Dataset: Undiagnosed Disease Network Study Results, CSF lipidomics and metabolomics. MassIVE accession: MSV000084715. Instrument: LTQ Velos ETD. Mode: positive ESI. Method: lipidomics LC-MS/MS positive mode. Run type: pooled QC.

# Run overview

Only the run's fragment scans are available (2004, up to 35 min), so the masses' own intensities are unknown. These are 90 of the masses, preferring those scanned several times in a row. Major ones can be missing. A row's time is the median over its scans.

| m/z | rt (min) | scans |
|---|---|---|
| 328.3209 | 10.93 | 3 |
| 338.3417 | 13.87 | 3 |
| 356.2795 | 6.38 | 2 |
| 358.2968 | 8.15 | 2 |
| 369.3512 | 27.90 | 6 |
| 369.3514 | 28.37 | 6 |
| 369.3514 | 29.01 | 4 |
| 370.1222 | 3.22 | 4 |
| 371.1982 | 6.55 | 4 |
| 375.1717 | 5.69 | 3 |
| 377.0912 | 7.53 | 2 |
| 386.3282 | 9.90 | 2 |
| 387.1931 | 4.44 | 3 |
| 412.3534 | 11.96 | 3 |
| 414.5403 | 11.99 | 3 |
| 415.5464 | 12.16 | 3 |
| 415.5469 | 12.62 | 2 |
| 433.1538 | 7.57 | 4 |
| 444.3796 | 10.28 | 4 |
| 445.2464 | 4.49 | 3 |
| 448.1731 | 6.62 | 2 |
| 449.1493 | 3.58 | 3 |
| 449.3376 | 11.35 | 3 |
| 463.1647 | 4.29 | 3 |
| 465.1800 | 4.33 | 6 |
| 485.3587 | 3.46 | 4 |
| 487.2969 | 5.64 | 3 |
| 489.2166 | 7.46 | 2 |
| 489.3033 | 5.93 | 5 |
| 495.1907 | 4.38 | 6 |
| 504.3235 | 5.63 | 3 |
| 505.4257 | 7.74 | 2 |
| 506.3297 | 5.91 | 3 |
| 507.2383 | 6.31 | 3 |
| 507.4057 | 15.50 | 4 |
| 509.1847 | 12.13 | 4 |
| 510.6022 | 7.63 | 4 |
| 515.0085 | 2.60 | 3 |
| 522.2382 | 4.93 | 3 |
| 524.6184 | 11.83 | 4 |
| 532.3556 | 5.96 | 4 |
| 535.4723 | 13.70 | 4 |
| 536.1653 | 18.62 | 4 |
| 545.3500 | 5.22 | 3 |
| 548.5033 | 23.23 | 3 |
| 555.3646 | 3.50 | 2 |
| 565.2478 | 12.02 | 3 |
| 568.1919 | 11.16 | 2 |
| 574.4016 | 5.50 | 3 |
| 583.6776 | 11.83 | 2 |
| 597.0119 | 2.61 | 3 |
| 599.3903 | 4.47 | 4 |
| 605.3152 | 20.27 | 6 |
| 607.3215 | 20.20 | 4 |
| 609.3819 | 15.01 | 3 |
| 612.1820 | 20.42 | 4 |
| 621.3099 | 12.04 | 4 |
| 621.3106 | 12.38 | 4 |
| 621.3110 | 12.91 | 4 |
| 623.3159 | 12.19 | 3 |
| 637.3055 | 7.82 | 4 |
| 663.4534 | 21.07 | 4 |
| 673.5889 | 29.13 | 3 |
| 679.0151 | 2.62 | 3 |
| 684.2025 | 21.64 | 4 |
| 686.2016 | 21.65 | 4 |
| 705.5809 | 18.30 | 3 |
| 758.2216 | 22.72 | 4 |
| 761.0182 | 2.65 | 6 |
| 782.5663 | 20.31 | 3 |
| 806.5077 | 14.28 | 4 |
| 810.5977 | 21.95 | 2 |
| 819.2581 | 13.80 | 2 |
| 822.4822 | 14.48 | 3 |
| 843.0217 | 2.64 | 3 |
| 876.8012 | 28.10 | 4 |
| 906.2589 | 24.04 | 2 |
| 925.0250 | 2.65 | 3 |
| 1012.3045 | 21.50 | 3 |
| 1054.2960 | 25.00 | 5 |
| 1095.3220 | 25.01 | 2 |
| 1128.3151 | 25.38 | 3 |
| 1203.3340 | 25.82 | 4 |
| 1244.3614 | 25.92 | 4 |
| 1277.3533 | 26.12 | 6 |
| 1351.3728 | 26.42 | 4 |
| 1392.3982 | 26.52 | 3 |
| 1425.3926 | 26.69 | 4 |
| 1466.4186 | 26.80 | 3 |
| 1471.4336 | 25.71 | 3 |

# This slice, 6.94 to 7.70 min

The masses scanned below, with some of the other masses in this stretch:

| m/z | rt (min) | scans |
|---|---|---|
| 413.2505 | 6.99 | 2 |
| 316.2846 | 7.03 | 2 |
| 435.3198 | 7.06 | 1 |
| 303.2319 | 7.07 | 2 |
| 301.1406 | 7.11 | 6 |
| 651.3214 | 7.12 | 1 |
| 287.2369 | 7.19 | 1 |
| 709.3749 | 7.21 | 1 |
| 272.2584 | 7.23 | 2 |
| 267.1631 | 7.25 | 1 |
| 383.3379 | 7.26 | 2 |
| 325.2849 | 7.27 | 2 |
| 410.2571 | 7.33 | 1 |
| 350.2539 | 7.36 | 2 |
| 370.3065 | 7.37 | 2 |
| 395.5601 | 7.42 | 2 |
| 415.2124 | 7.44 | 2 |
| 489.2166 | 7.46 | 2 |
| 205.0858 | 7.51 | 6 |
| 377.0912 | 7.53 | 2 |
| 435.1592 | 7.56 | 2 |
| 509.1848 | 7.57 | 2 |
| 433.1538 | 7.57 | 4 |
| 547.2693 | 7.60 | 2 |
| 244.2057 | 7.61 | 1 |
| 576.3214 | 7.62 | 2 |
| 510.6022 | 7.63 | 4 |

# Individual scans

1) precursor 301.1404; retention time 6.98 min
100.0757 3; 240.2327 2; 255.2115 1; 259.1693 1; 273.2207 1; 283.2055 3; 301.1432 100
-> The ion is C16H22NaO4+. This ion alone may not settle the call.

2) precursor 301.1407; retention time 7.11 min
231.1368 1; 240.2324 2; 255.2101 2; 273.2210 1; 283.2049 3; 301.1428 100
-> The ion is C16H22NaO4+. This ion alone may not settle the call.

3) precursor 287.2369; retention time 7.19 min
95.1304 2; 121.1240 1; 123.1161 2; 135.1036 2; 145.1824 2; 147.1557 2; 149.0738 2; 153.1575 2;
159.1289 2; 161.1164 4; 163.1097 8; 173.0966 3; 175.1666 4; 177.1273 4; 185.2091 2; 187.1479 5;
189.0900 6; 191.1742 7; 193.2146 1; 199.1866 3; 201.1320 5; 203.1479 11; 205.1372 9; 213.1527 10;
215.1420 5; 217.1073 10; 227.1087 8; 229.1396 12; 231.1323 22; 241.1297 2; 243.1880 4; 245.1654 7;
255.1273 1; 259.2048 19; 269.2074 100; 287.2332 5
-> Best ion formula, uncertain: C20H31O+. Much of the strong signal is not assigned to this ion.

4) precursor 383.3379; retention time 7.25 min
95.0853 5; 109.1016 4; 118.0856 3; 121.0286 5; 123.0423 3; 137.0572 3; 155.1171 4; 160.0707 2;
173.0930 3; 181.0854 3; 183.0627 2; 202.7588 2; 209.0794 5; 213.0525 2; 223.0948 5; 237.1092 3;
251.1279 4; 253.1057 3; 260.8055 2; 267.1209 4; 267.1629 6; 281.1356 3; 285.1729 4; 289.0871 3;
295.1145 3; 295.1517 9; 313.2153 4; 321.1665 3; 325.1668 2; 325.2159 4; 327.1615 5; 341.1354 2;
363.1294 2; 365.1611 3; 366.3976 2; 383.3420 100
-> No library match. No confident formula. Low-mass fragments fit 109.1016 C8H13+, 95.0853 C7H11+.

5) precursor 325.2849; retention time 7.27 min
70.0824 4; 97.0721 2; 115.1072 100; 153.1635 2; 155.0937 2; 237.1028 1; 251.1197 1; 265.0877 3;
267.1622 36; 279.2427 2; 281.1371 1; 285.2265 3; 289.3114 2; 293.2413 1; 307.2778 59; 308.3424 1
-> Best ion formula, uncertain: C19H37N2O2+. Much of the strong signal is not assigned to this ion.

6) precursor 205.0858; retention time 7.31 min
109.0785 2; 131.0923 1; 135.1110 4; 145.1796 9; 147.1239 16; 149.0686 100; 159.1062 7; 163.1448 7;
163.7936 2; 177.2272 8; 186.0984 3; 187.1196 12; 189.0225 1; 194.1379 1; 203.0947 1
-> Best ion formula, uncertain: C12H13O3+. This scan alone may not settle the call. Much of the strong signal is not assigned to this ion.

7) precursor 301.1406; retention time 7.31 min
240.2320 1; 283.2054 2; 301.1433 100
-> The ion is C16H22NaO4+. This ion alone may not settle the call.

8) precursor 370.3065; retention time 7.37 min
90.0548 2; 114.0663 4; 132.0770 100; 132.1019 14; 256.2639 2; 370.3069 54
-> Ion C20H40N3O3+, likely [M+H]+ of C20H39N3O3; structure open.
Annotated peaks: 132.0770 C4H10N3O2+; 132.1019 C6H14NO2+; 370.3069 C20H40N3O3+ (precursor)

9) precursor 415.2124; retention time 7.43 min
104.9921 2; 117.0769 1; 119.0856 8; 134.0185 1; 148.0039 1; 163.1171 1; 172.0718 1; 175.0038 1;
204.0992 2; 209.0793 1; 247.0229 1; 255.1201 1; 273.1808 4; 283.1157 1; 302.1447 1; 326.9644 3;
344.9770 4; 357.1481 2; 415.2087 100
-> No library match. No confident formula. Low-mass fragments fit 172.0718 C6H10N3O3+, 119.0856 C9H11+.

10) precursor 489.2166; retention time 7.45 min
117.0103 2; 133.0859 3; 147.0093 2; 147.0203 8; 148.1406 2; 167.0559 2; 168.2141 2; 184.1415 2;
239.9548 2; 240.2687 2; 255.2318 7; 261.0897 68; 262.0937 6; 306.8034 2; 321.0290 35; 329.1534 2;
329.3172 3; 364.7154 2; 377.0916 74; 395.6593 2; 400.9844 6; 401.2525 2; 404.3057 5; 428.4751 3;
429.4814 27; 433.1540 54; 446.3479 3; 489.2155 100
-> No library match. Candidate ion formulas, none certain: C23H39O7P2+, score 0.22. Losses from the precursor: C4H8 to 433.1540.

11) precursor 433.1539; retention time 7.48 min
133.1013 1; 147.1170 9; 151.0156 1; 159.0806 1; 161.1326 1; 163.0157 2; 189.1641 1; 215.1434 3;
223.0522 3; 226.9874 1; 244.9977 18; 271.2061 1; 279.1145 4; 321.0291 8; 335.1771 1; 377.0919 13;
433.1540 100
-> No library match. Candidate ion formulas, none certain: C19H31O7P2+, score 0.43; C24H27NaO4P+, score 0.12. Losses from the precursor: C4H8 to 377.0919. Low-mass fragments fit 161.1326 C12H17+, 147.1170 C11H15+.

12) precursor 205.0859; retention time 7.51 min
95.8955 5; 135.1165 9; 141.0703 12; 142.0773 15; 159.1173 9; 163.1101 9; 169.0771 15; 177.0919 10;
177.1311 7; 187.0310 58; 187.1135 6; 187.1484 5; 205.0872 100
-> Best ion formula, uncertain: C12H13O3+.

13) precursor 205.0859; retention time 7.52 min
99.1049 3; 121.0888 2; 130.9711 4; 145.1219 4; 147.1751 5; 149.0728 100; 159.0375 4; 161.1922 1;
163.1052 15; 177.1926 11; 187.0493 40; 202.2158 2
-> The ion is C12H13O3+. This scan alone may not settle the call. Much of the strong signal is not assigned to this ion.

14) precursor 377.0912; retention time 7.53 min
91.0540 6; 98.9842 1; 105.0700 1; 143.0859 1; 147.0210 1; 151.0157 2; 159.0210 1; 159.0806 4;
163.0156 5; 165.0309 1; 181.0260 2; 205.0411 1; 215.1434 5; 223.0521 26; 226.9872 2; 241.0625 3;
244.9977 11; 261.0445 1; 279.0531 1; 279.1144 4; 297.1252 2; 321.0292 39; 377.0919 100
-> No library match. No confident formula. Losses from the precursor: C4H8 to 321.0292, H3PO4 to 279.1144. Low-mass fragments fit 91.0540 C7H7+.

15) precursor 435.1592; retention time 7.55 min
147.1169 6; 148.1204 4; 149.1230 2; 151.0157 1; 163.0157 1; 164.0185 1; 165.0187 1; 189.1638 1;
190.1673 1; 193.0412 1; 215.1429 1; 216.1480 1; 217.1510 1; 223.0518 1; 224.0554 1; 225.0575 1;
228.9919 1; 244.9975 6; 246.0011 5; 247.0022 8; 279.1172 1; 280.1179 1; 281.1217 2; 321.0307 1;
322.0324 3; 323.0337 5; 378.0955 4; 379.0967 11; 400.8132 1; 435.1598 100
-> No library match. No confident formula. Losses from the precursor: C4H8 to 379.0967. Low-mass fragments fit 147.1169 C11H15+.

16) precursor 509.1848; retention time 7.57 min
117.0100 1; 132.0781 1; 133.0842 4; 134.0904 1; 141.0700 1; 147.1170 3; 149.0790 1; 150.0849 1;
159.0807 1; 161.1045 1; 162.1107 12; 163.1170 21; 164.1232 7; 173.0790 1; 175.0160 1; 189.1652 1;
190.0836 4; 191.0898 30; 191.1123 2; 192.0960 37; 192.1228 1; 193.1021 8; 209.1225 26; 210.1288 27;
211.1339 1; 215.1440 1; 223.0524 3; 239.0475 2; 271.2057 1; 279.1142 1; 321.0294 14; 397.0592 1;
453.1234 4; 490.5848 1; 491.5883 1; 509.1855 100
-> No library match. No confident formula. Losses from the precursor: C4H8 to 453.1234. Low-mass fragments fit 147.1170 C11H15+.

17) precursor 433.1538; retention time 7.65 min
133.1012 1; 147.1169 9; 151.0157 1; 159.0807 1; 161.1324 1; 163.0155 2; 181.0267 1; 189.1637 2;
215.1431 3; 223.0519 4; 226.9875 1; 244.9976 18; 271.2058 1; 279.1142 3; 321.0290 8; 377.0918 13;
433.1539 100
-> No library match. Candidate ion formulas, none certain: C19H31O7P2+, score 0.40; C24H27NaO4P+, score 0.13. Losses from the precursor: C4H8 to 377.0918. Low-mass fragments fit 147.1169 C11H15+.

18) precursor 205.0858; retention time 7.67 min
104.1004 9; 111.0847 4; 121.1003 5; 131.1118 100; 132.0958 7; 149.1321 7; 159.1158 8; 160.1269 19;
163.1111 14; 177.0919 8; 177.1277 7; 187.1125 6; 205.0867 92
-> Best ion formula, uncertain: C12H13O3+. This scan alone may not settle the call.

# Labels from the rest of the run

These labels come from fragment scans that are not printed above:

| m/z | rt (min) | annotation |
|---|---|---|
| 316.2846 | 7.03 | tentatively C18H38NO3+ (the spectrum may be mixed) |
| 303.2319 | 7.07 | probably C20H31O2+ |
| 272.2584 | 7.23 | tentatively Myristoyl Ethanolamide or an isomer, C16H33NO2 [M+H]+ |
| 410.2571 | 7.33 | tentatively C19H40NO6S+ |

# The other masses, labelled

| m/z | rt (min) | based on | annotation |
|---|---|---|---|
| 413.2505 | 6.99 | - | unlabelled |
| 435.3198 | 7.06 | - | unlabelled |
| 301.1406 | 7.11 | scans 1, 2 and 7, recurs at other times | probably C16H22NaO4+ (perhaps background, or a peak's tail) |
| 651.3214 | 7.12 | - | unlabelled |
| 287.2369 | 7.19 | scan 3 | tentatively C20H31O+ (the spectrum may be mixed) |
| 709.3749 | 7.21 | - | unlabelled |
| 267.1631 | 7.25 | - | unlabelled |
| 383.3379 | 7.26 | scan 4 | unlabelled |
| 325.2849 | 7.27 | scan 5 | tentatively C19H37N2O2+ (the spectrum may be mixed) |
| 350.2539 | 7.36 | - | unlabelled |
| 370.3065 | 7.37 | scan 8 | probably C20H39N3O3 [M+H]+ |
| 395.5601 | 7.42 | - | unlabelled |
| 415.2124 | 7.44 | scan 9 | unlabelled |
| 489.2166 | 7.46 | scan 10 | unlabelled |
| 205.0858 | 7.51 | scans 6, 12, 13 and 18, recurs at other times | tentatively C12H13O3+ (the spectrum may be mixed) (perhaps background, or a peak's tail) |
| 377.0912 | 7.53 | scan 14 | unlabelled |
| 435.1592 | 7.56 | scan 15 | unlabelled |
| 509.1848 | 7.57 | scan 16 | unlabelled |
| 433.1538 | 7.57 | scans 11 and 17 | unlabelled |
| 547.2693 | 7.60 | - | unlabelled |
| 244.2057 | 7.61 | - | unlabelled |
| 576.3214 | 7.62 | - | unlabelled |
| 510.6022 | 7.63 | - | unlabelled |